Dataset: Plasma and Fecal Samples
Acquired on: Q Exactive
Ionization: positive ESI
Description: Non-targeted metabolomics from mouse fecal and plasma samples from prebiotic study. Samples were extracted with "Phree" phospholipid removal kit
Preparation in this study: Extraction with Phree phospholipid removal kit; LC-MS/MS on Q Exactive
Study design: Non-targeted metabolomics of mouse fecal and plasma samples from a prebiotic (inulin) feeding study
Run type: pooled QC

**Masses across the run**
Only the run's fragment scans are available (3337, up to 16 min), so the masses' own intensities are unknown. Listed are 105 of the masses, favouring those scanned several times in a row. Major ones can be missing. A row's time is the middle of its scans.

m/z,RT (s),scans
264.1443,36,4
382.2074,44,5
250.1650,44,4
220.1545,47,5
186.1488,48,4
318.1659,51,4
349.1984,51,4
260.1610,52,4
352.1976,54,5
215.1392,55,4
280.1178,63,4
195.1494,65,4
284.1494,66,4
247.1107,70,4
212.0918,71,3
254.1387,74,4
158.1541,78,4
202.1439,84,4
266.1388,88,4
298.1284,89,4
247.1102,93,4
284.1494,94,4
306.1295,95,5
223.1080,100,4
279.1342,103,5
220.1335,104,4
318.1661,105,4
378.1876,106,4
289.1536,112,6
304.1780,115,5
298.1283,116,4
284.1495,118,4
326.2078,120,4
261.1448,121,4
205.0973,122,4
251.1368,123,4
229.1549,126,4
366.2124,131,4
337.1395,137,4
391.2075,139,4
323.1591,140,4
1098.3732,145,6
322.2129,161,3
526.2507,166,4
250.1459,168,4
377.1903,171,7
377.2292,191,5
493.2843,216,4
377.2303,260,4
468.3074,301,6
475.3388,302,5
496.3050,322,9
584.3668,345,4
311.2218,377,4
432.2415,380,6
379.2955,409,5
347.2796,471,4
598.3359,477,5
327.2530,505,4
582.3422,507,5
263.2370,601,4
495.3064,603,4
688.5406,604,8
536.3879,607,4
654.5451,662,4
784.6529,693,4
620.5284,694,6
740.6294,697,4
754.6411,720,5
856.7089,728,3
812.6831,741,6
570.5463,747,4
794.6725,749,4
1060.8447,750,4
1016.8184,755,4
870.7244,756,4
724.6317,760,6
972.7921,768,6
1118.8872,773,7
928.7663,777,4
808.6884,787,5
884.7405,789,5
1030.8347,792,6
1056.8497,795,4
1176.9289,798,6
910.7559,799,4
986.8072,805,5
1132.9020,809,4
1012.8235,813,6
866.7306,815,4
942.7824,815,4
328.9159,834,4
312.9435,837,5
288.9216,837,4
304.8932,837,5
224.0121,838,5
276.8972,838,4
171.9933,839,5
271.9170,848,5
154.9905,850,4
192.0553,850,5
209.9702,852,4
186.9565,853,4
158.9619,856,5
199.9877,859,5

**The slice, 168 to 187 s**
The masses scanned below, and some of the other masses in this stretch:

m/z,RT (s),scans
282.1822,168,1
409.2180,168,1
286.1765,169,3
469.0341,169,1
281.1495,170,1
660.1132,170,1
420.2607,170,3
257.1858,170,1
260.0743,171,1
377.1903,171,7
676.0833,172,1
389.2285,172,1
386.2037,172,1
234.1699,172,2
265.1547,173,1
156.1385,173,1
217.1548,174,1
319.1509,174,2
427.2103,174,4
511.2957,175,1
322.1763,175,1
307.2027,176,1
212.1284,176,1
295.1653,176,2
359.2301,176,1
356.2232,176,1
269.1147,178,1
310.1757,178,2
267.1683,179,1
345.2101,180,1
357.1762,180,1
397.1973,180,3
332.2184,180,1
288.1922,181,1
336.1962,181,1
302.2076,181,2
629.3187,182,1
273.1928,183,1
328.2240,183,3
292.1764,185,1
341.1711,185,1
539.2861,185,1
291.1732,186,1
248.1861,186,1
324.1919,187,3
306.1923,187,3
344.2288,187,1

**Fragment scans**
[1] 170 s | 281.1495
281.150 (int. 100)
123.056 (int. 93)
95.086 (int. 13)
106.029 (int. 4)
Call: Tentative composition C14H21N2O4+.
Peak assignments:
95.086 C7H11+
106.029 C6H4NO+
123.056 C6H7N2O+
281.150 precursor

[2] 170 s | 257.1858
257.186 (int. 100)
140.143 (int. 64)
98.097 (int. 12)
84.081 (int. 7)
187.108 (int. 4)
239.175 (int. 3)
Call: C13H25N2O3+; most likely C13H24N2O3 as [M+H]+. No structure assigned.
Peak assignments:
84.081 C5H10N+
98.097 C6H12N+
140.143 C9H18N+
187.108 C8H15N2O3+
239.175 C13H23N2O2+
257.186 precursor

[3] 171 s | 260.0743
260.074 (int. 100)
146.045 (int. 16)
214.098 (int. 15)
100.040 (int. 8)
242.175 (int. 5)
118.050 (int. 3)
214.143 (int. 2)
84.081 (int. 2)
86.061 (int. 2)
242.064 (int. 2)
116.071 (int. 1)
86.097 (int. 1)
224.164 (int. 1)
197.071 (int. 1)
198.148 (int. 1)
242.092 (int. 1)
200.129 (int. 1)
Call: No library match. No formula scored well. By mass alone: 118.050 C4H8NO3+, 116.071 C5H10NO2+, 100.040 C4H6NO2+, 86.061 C4H8NO+.

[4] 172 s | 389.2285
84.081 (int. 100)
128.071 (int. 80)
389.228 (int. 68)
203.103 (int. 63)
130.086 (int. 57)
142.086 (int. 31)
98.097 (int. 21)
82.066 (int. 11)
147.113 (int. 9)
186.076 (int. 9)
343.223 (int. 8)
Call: C18H33N2O7+; most likely C18H32N2O7 as [M+H]+. No structure assigned.
Peak assignments:
82.066 C5H8N+
84.081 C5H10N+
98.097 C6H12N+
128.071 C6H10NO2+
130.086 C6H12NO2+
142.086 C7H12NO2+
147.113 C6H15N2O2+
186.076 C8H12NO4+
203.103 C8H15N2O4+
343.223 C17H31N2O5+
389.228 precursor

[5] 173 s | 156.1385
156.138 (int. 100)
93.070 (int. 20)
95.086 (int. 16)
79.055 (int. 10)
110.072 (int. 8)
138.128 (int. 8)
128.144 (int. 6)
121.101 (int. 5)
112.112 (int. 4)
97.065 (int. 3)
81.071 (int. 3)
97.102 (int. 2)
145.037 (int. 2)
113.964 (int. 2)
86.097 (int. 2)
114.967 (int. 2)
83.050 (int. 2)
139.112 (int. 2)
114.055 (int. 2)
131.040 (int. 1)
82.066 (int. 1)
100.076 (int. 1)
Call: Ion formula C9H18NO+; adduct and structure open.
Peak assignments:
79.055 C6H7+
81.071 C6H9+
82.066 C5H8N+
83.050 C5H7O+
86.097 C5H12N+
93.070 C7H9+
95.086 C7H11+
97.065 C6H9O+
97.102 C7H13+
100.076 C5H10NO+
112.112 C7H14N+
121.101 C9H13+
128.144 C8H18N+
138.128 C9H16N+
139.112 C9H15O+
156.138 precursor

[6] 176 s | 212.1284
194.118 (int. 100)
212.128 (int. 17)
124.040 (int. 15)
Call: C11H18NO3+; most likely C11H17NO3 as [M+H]+. No structure assigned.
Possible structures for C11H17NO3 [M+H]+ (probability):
isoproterenol, CC(C)NCC(O)c1ccc(O)c(O)c1 (0.16)
not listed (0.84)
Peak assignments:
124.040 C6H6NO2+
194.118 C11H16NO2+
212.128 precursor

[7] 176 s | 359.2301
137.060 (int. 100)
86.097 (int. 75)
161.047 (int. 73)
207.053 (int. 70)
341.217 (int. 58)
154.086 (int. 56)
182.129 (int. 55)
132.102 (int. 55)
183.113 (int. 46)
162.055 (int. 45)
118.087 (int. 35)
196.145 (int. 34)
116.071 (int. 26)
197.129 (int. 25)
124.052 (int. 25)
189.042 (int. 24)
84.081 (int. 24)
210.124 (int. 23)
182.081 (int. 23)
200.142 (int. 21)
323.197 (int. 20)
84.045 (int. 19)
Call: C16H31N4O5+; most likely C16H30N4O5 as [M+H]+. No structure assigned. A better scan would help confirm this.
Peak assignments:
84.045 C4H6NO+
84.081 C5H10N+
86.097 C5H12N+
116.071 C5H10NO2+
118.087 C5H12NO2+
124.052 C7H8O2+•
132.102 C6H14NO2+
137.060 C8H9O2+
154.086 C8H12NO2+
161.047 C9H7NO2+•
162.055 C9H8NO2+
182.081 C9H12NO3+
182.129 C9H16N3O+
183.113 C9H15N2O2+
189.042 C10H7NO3+•
196.145 C10H18N3O+
197.129 C10H17N2O2+
210.124 C10H16N3O2+
341.217 C16H29N4O4+

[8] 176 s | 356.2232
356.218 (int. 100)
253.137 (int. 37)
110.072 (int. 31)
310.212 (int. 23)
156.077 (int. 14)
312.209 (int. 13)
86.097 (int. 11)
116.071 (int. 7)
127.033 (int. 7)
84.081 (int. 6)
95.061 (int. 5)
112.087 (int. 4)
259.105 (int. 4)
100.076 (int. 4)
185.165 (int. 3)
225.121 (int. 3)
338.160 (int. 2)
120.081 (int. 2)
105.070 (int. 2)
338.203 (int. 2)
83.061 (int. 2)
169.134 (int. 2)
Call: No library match. No formula scored well. By mass alone: 156.077 C6H10N3O2+, 120.081 C8H10N+, 116.071 C5H10NO2+, 105.070 C8H9+, 100.076 C5H10NO+, 95.061 C5H7N2+, 86.097 C5H12N+, 84.081 C5H10N+. Possible markers: 86.097 (leucine or isoleucine immonium), 84.081 (lysine or pipecolate immonium).

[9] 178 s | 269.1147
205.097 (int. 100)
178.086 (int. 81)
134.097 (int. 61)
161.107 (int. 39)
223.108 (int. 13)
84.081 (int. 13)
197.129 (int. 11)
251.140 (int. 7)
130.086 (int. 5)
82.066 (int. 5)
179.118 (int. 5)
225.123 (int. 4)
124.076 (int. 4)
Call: C12H17N2O5+; most likely C12H16N2O5 as [M+H]+. No structure assigned.
Possible structures for C12H16N2O5 [M+H]+ (probability):
NC(CCCCn1c(C=O)ccc1C(=O)O)C(=O)O (in silico) (0.18)
not listed (0.82)
Peak assignments:
82.066 C5H8N+
84.081 C5H10N+
124.076 C7H10NO+
130.086 C6H12NO2+
134.097 C9H12N+
161.107 C10H13N2+
178.086 C10H12NO2+
179.118 C10H15N2O+
197.129 C10H17N2O2+
205.097 C11H13N2O2+
223.108 C11H15N2O3+
225.123 C11H17N2O3+

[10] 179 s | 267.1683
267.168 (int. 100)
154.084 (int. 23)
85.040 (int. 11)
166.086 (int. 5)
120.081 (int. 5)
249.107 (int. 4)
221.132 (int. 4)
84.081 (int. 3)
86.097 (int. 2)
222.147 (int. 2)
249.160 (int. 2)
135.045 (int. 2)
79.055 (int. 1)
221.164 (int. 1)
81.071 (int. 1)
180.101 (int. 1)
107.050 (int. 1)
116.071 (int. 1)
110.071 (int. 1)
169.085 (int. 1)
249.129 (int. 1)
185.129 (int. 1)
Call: C12H24N2NaO3+; most likely C12H24N2O3 as [M+Na]+. No structure assigned.
Possible structures for C12H24N2O3 [M+Na]+ (probability):
Leucylleucine, CC(C)CC(N)C(=O)NC(CC(C)C)C(=O)O (0.09)
H-Ile-Leu-OH, CCC(C)C(N)C(=O)NC(CC(C)C)C(=O)O (0.06)
not listed (0.85)
Peak assignments:
79.055 C6H7+
81.071 C6H9+
84.081 C5H10N+
85.040 C3H5N2O+
86.097 C5H12N+
107.050 C7H7O+
116.071 C5H10NO2+
120.081 C8H10N+
135.045 C8H7O2+
154.084 C6H13NNaO2+
166.086 C9H12NO2+
169.085 C9H13O3+
180.101 C10H14NO2+
185.129 C9H17N2O2+
222.147 C11H21NNaO2+
267.168 precursor

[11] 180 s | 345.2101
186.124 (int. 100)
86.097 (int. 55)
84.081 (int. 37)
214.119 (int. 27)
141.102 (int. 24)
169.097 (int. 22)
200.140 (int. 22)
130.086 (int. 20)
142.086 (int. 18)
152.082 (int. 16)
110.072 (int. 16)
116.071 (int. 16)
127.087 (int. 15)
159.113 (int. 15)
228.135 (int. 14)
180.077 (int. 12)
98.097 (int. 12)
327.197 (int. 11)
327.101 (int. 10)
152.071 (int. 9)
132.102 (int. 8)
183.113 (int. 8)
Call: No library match. No formula scored well. By mass alone: 142.086 C7H12NO2+, 141.102 C7H13N2O+, 132.102 C6H14NO2+, 130.086 C6H12NO2+, 127.087 C6H11N2O+, 116.071 C5H10NO2+, 98.097 C6H12N+, 86.097 C5H12N+, 84.081 C5H10N+. Possible markers: 86.097 (leucine or isoleucine immonium), 84.081 (lysine or pipecolate immonium).

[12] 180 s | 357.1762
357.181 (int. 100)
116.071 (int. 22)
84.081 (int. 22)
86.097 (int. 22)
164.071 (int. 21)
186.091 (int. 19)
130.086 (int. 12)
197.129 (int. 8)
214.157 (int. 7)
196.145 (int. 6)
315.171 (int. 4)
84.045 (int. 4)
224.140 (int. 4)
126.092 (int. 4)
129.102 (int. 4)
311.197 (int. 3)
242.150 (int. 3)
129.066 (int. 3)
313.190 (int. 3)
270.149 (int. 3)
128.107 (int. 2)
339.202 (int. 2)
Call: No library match. Ranked ion formulas (unconfirmed): C15H25N4O6+ 0.11. By mass alone: 130.086 C6H12NO2+, 129.102 C6H13N2O+, 129.066 C5H9N2O2+, 128.107 C7H14NO+, 126.092 C7H12NO+, 116.071 C5H10NO2+, 86.097 C5H12N+, 84.081 C5H10N+, 84.045 C4H6NO+. Possible markers: 86.097 (leucine or isoleucine immonium), 84.081 (lysine or pipecolate immonium), 84.045 (glutamate or glutamine fragment).

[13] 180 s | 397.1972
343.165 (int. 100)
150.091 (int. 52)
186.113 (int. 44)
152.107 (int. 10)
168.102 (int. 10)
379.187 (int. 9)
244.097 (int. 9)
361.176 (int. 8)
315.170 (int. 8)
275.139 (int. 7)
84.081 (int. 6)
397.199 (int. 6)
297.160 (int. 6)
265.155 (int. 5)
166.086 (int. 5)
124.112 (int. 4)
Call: C19H29N2O7+; most likely C19H28N2O7 as [M+H]+. No structure assigned.
Peak assignments:
84.081 C5H10N+
124.112 C8H14N+
150.091 C9H12NO+
152.107 C9H14NO+
166.086 C9H12NO2+
168.102 C9H14NO2+
186.113 C9H16NO3+
265.155 C14H21N2O3+
275.139 C15H19N2O3+
297.160 C18H21N2O2+
315.170 C18H23N2O3+
343.165 C19H23N2O4+
361.176 C19H25N2O5+
379.187 C19H27N2O6+
397.199 precursor

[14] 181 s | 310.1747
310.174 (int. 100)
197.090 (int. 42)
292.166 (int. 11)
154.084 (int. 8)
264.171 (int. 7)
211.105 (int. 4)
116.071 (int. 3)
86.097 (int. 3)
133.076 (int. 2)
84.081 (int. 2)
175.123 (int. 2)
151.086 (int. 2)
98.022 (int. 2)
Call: C13H25N3NaO4+; most likely C13H25N3O4 as [M+Na]+. No structure assigned.
Peak assignments:
84.081 C5H10N+
86.097 C5H12N+
98.022 C2H5NNaO2+
116.071 C5H10NO2+
133.076 C8H9N2+
154.084 C6H13NNaO2+
175.123 C11H15N2+
197.090 C7H14N2NaO3+
211.105 C8H16N2NaO3+
310.174 precursor

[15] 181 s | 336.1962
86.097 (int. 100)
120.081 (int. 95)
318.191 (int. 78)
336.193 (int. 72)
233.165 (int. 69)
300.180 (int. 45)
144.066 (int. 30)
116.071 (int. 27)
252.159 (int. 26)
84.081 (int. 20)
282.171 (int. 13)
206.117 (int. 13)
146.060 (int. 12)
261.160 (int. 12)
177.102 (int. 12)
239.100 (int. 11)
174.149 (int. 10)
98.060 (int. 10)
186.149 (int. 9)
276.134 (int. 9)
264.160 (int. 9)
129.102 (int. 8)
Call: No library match. No formula scored well. By mass alone: 144.066 C6H10NO3+, 129.102 C6H13N2O+, 120.081 C8H10N+, 116.071 C5H10NO2+, 98.060 C5H8NO+, 86.097 C5H12N+, 84.081 C5H10N+. Possible markers: 120.081 (phenylalanine immonium), 86.097 (leucine or isoleucine immonium), 84.081 (lysine or pipecolate immonium).

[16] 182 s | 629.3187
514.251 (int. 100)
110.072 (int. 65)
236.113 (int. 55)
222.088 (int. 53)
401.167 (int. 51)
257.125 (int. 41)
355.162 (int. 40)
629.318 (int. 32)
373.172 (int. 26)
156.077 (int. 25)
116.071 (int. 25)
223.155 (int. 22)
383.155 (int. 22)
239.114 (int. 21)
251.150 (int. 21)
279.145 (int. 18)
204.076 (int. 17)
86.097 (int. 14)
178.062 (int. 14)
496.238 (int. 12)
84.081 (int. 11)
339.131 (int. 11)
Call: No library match. No formula scored well. By mass alone: 156.077 C6H10N3O2+, 116.071 C5H10NO2+, 86.097 C5H12N+, 84.081 C5H10N+.

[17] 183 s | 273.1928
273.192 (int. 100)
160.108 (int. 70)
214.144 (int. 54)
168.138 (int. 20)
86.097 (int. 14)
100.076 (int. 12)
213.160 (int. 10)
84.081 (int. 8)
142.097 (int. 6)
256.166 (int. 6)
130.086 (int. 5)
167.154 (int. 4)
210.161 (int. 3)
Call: C12H25N4O3+; most likely C12H24N4O3 as [M+H]+. No structure assigned.
Possible structures for C12H24N4O3 [M+H]+ (probability):
CCC(C)C(NC(=O)CCCCNC(=N)N)C(=O)O (in silico) (0.18)
CC(C)CC(NC(=O)CCCCNC(=N)N)C(=O)O (in silico) (0.04)
not listed (0.78)
Peak assignments:
84.081 C5H10N+
86.097 C5H12N+
100.076 C5H10NO+
130.086 C6H12NO2+
142.097 C6H12N3O+
160.108 C6H14N3O2+
167.154 C10H19N2+
168.138 C10H18NO+
210.161 C11H20N3O+
213.160 C11H21N2O2+
214.144 C11H20NO3+
256.166 C12H22N3O3+
273.192 precursor

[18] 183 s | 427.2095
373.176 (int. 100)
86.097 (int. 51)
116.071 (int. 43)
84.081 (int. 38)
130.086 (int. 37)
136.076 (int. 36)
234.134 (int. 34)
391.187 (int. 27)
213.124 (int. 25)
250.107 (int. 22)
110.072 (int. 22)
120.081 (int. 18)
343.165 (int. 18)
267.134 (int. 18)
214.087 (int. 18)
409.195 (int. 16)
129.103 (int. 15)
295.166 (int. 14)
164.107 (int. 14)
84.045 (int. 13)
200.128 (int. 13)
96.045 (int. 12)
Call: Tentative composition C20H31N2O8+.
Peak assignments:
84.045 C4H6NO+
84.081 C5H10N+
86.097 C5H12N+
96.045 C5H6NO+
116.071 C5H10NO2+
120.081 C8H10N+
129.103 C6H13N2O+
130.086 C6H12NO2+
136.076 C8H10NO+
164.107 C10H14NO+
200.128 C10H18NO3+
213.124 C10H17N2O3+
214.087 C13H12NO2+
234.134 C10H20NO5+
250.107 C13H16NO4+
267.134 C13H19N2O4+
295.166 C15H23N2O4+
343.165 C19H23N2O4+
373.176 C20H25N2O5+
391.187 C20H27N2O6+

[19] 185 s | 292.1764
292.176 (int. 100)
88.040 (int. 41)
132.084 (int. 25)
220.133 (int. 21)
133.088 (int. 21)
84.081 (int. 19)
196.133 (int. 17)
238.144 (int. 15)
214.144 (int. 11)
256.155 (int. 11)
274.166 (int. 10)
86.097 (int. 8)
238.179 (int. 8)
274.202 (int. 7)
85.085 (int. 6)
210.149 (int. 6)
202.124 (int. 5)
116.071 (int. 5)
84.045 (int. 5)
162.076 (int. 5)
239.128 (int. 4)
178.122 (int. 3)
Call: C13H27N2O3S+; most likely C13H26N2O3S as [M+H]+. No structure assigned. The selected precursor is its M+1 isotope peak.

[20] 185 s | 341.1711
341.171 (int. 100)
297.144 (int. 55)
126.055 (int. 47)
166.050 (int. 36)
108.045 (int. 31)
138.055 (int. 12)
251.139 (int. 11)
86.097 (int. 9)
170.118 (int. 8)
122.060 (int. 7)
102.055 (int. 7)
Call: Likely metal adduct ion.

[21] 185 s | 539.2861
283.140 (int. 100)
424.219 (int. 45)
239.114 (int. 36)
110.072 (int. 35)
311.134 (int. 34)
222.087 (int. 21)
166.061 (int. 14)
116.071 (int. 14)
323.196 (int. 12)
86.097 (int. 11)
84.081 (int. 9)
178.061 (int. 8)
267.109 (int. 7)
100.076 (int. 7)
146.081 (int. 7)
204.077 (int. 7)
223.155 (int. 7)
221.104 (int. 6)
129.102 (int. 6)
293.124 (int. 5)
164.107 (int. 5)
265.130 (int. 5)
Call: Tentative composition C24H39N6O8+.
Peak assignments:
84.081 C5H10N+
86.097 C5H12N+
100.076 C5H10NO+
110.072 C5H8N3+
116.071 C5H10NO2+
129.102 C6H13N2O+
146.081 C6H12NO3+
164.107 C10H14NO+
166.061 C7H8N3O2+
178.061 C8H8N3O2+
204.077 C10H10N3O2+
221.104 C10H13N4O2+
222.087 C10H12N3O3+
223.155 C11H19N4O+
267.109 C11H15N4O4+
311.134 C13H19N4O5+
323.196 C17H27N2O4+
424.219 C19H30N5O6+

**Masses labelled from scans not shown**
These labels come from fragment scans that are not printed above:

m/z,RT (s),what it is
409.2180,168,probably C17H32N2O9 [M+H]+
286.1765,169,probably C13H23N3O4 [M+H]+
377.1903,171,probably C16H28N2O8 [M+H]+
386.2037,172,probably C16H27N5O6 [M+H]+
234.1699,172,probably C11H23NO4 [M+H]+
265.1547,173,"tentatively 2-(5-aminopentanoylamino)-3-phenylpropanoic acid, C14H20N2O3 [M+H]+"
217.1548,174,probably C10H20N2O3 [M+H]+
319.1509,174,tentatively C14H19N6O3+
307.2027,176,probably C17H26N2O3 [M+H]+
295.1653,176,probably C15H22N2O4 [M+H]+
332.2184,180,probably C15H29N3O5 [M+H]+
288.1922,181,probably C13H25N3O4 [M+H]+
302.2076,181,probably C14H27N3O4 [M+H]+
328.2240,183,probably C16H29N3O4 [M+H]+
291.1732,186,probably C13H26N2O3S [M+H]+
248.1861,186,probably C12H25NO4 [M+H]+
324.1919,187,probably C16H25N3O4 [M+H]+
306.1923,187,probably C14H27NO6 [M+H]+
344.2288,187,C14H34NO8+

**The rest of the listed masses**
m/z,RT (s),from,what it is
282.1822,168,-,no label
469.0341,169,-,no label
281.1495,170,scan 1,tentatively C14H21N2O4+
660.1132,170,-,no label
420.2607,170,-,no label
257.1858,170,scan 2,probably C13H24N2O3 [M+H]+
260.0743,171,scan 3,no label
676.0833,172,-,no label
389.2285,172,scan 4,probably C18H32N2O7 [M+H]+
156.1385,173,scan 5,C9H18NO+
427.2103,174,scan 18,tentatively C20H31N2O8+
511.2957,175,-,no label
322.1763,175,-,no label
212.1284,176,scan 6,probably C11H17NO3 [M+H]+
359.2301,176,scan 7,probably C16H30N4O5 [M+H]+
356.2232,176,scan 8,no label
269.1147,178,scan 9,probably C12H16N2O5 [M+H]+
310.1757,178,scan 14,probably C13H25N3O4 [M+Na]+
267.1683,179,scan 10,probably C12H24N2O3 [M+Na]+
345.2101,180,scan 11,no label
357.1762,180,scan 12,no label
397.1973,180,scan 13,probably C19H28N2O7 [M+H]+
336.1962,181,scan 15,no label
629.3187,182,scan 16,no label
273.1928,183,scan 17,probably C12H24N4O3 [M+H]+
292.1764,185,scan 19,perhaps an isotope peak of C13H27N2O3S+
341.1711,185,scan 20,probably a metal adduct ion
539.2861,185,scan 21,tentatively C24H39N6O8+